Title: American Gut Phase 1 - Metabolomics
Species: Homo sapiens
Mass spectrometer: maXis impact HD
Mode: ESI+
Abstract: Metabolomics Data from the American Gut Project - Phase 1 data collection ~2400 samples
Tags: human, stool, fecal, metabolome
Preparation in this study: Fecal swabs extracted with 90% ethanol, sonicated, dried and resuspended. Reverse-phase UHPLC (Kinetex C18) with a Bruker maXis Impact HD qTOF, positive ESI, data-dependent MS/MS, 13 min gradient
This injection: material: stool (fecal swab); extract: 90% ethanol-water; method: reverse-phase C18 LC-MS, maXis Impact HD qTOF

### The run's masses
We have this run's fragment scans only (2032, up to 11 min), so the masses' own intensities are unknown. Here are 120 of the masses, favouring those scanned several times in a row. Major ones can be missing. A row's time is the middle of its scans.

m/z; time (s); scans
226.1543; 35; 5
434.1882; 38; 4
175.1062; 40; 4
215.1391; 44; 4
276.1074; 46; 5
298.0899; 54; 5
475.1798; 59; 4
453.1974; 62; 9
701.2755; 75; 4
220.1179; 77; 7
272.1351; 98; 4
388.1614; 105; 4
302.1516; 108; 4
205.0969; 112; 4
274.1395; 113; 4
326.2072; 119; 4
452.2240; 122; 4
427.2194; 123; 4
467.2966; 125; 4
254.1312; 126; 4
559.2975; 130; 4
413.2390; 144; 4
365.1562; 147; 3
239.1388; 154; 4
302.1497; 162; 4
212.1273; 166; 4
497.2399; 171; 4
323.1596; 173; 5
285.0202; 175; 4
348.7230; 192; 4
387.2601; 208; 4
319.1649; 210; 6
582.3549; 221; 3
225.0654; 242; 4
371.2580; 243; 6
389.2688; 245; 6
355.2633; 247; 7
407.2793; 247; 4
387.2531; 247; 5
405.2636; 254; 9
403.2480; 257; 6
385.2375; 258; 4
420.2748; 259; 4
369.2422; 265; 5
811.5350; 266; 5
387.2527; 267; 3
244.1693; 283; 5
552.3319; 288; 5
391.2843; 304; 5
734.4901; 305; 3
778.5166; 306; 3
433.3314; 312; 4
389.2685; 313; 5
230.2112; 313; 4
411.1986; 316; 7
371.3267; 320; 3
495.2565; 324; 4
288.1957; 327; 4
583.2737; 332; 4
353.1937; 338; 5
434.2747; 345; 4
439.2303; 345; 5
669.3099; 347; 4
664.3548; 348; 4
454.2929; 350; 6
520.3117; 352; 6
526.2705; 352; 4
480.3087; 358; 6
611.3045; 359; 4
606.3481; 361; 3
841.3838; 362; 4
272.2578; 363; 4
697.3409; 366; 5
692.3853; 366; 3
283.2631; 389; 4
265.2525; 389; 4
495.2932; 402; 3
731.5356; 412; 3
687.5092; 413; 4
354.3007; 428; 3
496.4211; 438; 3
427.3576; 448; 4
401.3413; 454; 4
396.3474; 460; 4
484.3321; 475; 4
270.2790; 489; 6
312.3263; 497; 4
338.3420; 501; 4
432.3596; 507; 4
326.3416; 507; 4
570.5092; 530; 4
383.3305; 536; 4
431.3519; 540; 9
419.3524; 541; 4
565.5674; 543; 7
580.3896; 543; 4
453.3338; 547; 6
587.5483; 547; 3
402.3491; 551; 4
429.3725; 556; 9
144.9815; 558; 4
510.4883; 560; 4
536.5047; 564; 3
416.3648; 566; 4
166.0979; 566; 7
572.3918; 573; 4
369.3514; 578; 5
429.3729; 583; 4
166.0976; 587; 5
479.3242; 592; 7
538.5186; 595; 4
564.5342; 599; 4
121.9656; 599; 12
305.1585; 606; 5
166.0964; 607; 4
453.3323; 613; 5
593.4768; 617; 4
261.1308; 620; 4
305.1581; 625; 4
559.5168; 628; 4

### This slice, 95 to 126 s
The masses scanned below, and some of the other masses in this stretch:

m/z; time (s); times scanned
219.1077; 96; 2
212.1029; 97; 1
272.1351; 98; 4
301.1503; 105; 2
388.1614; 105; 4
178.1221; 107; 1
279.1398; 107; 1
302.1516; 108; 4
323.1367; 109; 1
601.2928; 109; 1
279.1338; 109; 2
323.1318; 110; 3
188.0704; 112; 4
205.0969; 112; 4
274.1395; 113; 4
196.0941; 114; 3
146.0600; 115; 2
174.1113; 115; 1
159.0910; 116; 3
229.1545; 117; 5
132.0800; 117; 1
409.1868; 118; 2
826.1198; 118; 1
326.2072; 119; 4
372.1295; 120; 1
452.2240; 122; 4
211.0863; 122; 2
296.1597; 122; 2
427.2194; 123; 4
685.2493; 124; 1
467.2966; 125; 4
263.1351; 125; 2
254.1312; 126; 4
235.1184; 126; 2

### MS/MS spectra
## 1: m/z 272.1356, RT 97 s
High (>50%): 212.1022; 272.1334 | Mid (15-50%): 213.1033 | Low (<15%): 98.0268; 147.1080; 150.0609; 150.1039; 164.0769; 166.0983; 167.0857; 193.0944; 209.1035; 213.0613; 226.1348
Unassigned.

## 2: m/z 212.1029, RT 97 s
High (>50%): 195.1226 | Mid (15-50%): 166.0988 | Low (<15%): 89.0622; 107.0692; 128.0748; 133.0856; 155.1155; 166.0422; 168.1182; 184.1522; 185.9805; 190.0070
Tentative composition C9H14N3O3+. This spectrum alone may not be enough to confirm it. Much of the strong signal is not assigned to this ion.

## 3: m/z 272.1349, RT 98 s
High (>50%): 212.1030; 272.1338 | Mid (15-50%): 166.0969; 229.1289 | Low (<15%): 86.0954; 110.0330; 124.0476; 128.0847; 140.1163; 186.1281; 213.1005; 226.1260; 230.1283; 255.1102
Tentative composition C10H18N5O4+. Confidence 0.50.
Annotated peaks: 272.1338 precursor; 229.1289 C9H17N4O3+ (loss of HNCO); 212.1030 C9H14N3O3+ (loss of CH4N2O); 166.0969 C8H12N3O+; 86.0954 C5H12N+

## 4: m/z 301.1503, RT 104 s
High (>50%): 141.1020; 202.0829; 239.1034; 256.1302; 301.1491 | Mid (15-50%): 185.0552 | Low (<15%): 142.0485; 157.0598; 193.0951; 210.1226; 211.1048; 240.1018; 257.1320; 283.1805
Fragments with one fitting formula: 157.0598 C6H9N2O3+, 141.1020 C7H13N2O+.

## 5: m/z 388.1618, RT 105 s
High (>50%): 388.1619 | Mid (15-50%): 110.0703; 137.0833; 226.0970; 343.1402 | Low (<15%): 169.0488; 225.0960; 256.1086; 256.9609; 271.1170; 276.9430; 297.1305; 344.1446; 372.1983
Losses from the precursor: CH3NO to 343.1402. Fragments with one fitting formula: 110.0703 C5H8N3+. Possible markers: 110.0703 (histidine immonium). Ranked ion formulas (unconfirmed): C18H22N5O5+, score 0.36.

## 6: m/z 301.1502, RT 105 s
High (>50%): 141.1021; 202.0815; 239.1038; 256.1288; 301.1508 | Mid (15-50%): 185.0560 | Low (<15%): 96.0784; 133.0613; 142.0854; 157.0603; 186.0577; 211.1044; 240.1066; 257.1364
Losses from the precursor: CH3NO to 256.1288. Fragments with one fitting formula: 157.0603 C6H9N2O3+, 141.1021 C7H13N2O+.

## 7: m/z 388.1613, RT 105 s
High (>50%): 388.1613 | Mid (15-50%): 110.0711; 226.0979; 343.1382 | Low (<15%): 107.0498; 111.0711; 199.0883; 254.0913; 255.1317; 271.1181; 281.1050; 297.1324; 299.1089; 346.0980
Losses from the precursor: CH3NO to 343.1382. Fragments with one fitting formula: 110.0711 C5H8N3+. Possible markers: 110.0711 (histidine immonium).

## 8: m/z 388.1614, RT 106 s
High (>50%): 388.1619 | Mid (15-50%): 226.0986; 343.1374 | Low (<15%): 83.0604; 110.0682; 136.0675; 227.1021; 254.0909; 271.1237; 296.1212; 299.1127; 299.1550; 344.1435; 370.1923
Fragments with one fitting formula: 83.0604 C4H7N2+.

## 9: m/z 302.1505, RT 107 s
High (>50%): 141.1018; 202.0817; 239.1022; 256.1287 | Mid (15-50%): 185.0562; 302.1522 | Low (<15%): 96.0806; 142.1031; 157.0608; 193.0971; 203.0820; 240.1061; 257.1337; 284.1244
Fragments with one fitting formula: 141.1018 C7H13N2O+, 96.0806 C6H10N+.

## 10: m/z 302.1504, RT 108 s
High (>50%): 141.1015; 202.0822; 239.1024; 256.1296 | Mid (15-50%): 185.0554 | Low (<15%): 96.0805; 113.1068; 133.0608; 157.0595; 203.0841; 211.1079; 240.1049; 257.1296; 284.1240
Fragments with one fitting formula: 157.0595 C6H9N2O3+, 141.1015 C7H13N2O+, 113.1068 C6H13N2+, 96.0805 C6H10N+.

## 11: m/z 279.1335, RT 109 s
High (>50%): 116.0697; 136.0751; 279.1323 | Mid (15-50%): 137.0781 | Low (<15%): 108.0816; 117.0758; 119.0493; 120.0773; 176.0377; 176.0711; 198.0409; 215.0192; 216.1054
[M+H]+ of C14H18N2O4; a weak lead is tyrosyl-proline, NC(Cc1ccc(O)cc1)C(=O)N1CCCC1C(=O)O or something close to it. Confidence 0.59. Class: Carboxylic acids and derivatives. A better scan would help confirm this.
Annotated peaks: 279.1323 precursor; 136.0751 C8H10NO+; 119.0493 C8H7O+; 116.0697 C5H10NO2+
Structure candidates for C14H18N2O4 [M+H]+, most likely first: tyrosyl-proline, NC(Cc1ccc(O)cc1)C(=O)N1CCCC1C(=O)O (0.17); something else (0.83)

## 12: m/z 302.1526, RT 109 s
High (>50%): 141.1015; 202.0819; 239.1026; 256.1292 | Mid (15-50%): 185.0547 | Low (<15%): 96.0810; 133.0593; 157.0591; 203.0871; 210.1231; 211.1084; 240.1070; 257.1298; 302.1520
Fragments with one fitting formula: 141.1015 C7H13N2O+, 96.0810 C6H10N+.

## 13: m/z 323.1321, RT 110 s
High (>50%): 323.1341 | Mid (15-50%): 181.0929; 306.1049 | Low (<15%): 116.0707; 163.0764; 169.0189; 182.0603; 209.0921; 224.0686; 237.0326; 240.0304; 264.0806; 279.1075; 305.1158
Losses from the precursor: NH3 to 306.1049. Fragments with one fitting formula: 116.0707 C5H10NO2+.

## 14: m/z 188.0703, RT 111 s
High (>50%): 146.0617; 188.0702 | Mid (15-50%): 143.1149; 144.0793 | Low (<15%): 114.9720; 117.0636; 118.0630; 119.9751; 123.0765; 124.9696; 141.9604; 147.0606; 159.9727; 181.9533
Ion formula C11H10NO2+; adduct and structure open.

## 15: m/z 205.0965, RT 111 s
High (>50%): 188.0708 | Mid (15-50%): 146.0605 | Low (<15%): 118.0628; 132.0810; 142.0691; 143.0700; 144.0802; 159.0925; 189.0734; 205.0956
[M+H]+ of C11H12N2O2, probably Tryptophan, NC(Cc1c[nH]c2ccccc12)C(=O)O. Confidence 0.86. Class: Indoles and derivatives. A better scan would help confirm this.
Annotated peaks: 205.0956 precursor; 188.0708 C11H10NO2+ (loss of NH3); 146.0605 C9H8NO+ (loss of C2H5NO); 144.0802 C10H10N+ (loss of CH3NO2); 132.0810 C9H10N+ (loss of C2H3NO2)
Structure candidates for C11H12N2O2 [M+H]+, most likely first: Tryptophan, NC(Cc1c[nH]c2ccccc12)C(=O)O (0.86); something else (0.14)

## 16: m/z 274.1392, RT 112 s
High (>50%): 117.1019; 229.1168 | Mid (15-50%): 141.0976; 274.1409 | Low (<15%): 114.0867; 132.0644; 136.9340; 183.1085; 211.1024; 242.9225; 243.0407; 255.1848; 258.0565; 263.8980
Losses from the precursor: CH3NO to 229.1168. Fragments with one fitting formula: 132.0644 C5H10NO3+, 117.1019 C5H13N2O+. Ranked ion formulas (unconfirmed): C11H20N3O5+, score 0.11.

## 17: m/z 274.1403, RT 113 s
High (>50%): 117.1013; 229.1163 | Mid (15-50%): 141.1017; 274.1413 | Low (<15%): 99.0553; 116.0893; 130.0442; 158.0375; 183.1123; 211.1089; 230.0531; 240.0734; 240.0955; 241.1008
Fragments with one fitting formula: 141.1017 C7H13N2O+, 117.1013 C5H13N2O+, 99.0553 C4H7N2O+.

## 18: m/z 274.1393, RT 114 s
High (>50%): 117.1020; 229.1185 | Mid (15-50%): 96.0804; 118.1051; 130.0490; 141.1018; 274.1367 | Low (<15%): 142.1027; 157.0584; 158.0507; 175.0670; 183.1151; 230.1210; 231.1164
Ranked ion formulas (unconfirmed): C11H20N3O5+, score 0.81. If right, neutral C11H19N3O5, [M+H]+. If C11H20N3O5+: peaks explained: 229.1185 C10H17N2O4+, 141.1018 C7H13N2O+, 130.0490 C5H8NO3+, 117.1020 C5H13N2O+, 96.0804 C6H10N+.

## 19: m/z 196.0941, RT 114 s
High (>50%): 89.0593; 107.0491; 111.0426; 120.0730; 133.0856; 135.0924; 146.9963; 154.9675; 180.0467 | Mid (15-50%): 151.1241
Ion formula C8H15NNaO3+; adduct and structure open. Another ion of the same compound would help confirm this.

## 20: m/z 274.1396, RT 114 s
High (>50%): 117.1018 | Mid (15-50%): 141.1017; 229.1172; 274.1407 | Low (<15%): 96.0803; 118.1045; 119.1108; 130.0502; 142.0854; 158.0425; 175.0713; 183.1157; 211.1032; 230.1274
Losses from the precursor: CH3NO to 229.1172. Fragments with one fitting formula: 141.1017 C7H13N2O+, 117.1018 C5H13N2O+, 96.0803 C6H10N+. Ranked ion formulas (unconfirmed): C11H20N3O5+, score 0.44.

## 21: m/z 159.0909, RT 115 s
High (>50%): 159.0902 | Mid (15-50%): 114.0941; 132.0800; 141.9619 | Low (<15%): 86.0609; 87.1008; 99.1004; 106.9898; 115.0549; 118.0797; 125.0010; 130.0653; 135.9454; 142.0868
Tentative composition C10H11N2+. A better scan would help confirm this.

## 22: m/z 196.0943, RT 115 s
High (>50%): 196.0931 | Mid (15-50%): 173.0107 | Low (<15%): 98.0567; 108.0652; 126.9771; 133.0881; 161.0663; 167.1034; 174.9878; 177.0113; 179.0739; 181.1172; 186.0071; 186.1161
Tentative composition C8H15NNaO3+. Another ion of the same compound would help confirm this.

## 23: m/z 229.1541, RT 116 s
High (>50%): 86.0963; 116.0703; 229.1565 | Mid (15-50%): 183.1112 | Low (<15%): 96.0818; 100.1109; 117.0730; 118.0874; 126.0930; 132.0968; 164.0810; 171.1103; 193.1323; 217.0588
Losses from the precursor: C2H6O to 183.1112. Fragments with one fitting formula: 116.0703 C5H10NO2+, 86.0963 C5H12N+. Possible markers: 86.0963 (leucine or isoleucine immonium). Ranked ion formulas (unconfirmed): C11H21N2O3+, score 0.25.

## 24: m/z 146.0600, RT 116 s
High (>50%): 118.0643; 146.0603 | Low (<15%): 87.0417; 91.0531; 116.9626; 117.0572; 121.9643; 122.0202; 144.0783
Ion formula C9H8NO+; adduct and structure open. A better scan would help confirm this. Confidence 0.98.
Annotated peaks: 146.0603 precursor; 118.0643 C8H8N+ (loss of CO); 91.0531 C7H7+ (loss of C2HNO)

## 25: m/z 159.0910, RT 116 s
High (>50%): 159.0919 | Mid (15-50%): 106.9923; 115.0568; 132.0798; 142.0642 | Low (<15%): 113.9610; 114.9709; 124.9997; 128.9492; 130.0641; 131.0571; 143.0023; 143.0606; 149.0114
Tentative composition C10H11N2+. A better scan would help confirm this.

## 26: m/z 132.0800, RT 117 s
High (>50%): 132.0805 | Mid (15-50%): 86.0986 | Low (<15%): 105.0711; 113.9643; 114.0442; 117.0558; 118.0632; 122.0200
Tentative composition C9H10N+. A better scan would help confirm this.

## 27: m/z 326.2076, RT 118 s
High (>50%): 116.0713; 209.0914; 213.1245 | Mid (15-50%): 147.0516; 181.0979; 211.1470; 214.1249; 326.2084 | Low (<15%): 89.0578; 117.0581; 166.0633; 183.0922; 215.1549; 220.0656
Tentative composition C16H28N3O4+. Confidence 0.56.
Annotated peaks: 326.2084 precursor; 213.1245 C13H15N3+•; 209.0914 C10H13N2O3+
Structure candidates for C16H27N3O4 [M+H]+, most likely first: Ile-Pro-Pro, CCC(C)C(N)C(=O)N1CCCC1C(=O)N1CCCC1C(=O)O (0.39); Leu-Pro-Pro, CC(C)CC(N)C(=O)N1CCCC1C(=O)N1CCCC1C(=O)O (0.09); something else (0.52)

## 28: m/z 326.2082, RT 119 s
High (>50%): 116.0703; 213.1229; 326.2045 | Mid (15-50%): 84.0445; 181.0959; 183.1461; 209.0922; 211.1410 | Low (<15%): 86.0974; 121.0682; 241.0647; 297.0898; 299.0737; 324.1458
Tentative composition C16H28N3O4+. Confidence 0.66.
Annotated peaks: 326.2045 precursor; 213.1229 C10H17N2O3+; 209.0922 C10H13N2O3+; 181.0959 C9H13N2O2+; 116.0703 C5H10NO2+; 84.0445 C4H6NO+
Structure candidates for C16H27N3O4 [M+H]+, most likely first: Ile-Pro-Pro, CCC(C)C(N)C(=O)N1CCCC1C(=O)N1CCCC1C(=O)O (0.39); Leu-Pro-Pro, CC(C)CC(N)C(=O)N1CCCC1C(=O)N1CCCC1C(=O)O (0.17); something else (0.44)

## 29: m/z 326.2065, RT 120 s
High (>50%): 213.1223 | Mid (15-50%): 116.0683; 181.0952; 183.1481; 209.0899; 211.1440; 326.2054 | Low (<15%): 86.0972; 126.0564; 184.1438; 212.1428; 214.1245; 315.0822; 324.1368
C16H28N3O4+; most likely C16H27N3O4 as [M+H]+. No structure assigned. Confidence 0.80.
Annotated peaks: 326.2054 precursor; 213.1223 C10H17N2O3+; 212.1428 C15H18N+; 211.1440 C11H19N2O2+; 184.1438 C9H18N3O+; 183.1481 C10H19N2O+
Structure candidates for C16H27N3O4 [M+H]+, most likely first: Ile-Pro-Pro, CCC(C)C(N)C(=O)N1CCCC1C(=O)N1CCCC1C(=O)O (0.39); Leu-Pro-Pro, CC(C)CC(N)C(=O)N1CCCC1C(=O)N1CCCC1C(=O)O (0.27); Pro-Ile-Pro, CCC(C)C(NC(=O)C1CCCN1)C(=O)N1CCCC1C(=O)O (0.03); something else (0.31)

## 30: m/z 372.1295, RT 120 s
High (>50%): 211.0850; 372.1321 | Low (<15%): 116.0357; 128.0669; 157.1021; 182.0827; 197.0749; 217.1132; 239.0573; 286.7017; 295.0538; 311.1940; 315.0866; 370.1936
No confident match or formula.

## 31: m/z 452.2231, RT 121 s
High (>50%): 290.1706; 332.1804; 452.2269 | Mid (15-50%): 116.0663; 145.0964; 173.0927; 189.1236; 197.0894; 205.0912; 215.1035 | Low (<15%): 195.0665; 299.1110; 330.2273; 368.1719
Losses from the precursor: C6H10O5 to 290.1706. Fragments with one fitting formula: 145.0964 C6H13N2O2+.

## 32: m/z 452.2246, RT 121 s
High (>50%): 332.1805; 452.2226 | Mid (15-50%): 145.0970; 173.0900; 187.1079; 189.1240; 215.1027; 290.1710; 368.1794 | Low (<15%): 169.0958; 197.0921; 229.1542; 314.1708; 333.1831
Losses from the precursor: C6H10O5 to 290.1710. Fragments with one fitting formula: 145.0970 C6H13N2O2+.

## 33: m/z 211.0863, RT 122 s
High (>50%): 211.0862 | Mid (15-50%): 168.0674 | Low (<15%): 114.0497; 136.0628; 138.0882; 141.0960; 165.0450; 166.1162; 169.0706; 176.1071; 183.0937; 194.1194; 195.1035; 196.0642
C13H11N2O+; most likely C13H10N2O as [M+H]+. No structure assigned. A better scan would help confirm this. Confidence 0.90.
Annotated peaks: 211.0862 precursor; 168.0674 C11H8N2+•
Structure candidates, most likely first: Pyocyanin, C[n+]1c2ccccc2nc2c([O-])cccc21 as [M+H]+ (0.39); C[n+]1c2ccccc2nc2cc(O)ccc21 as [M]+ (0.03); something else (0.58)

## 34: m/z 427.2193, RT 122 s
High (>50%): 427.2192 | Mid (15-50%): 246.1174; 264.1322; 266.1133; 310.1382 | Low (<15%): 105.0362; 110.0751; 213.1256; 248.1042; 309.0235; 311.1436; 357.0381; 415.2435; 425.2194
No annotation.

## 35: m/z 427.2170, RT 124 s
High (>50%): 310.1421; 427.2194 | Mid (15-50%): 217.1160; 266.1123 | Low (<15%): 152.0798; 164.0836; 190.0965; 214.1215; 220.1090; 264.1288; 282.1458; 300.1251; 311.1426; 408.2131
No confident match or formula.

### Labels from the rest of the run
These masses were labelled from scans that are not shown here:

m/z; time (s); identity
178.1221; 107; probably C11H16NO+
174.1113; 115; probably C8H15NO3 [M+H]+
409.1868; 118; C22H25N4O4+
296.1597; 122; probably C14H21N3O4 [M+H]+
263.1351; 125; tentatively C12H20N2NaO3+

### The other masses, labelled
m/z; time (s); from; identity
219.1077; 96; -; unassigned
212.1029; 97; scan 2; tentatively C9H14N3O3+ (the spectrum may be mixed)
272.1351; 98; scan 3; tentatively C10H18N5O4+
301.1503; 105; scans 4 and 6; unassigned
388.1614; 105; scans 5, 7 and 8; unassigned
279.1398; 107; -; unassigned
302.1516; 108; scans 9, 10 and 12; unassigned
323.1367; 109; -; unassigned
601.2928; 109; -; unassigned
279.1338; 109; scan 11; tentatively tyrosyl-proline or an isomer, C14H18N2O4 [M+H]+
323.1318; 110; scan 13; unassigned
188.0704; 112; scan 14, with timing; probably [M+H-NH3]+ of the molecule that gives 205.0969 (likely Tryptophan)
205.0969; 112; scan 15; likely Tryptophan, C11H12N2O2 [M+H]+
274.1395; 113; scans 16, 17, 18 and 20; unassigned
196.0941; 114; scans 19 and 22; probably C8H15NNaO3+
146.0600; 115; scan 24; probably C9H8NO+
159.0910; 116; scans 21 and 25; tentatively C10H11N2+
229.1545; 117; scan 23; unassigned
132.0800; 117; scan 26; tentatively C9H10N+
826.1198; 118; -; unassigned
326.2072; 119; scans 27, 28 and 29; probably C16H27N3O4 [M+H]+
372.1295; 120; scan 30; unassigned
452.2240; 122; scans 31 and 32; unassigned
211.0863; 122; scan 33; probably C13H10N2O [M+H]+
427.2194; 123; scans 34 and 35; unassigned
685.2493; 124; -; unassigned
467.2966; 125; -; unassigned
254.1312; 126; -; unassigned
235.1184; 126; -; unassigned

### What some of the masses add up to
- At 112 s, 2 masses probably come from one molecule, likely Tryptophan (C11H12N2O2): 205.0969 [M+H]+ and 188.0704 [M+H-NH3]+.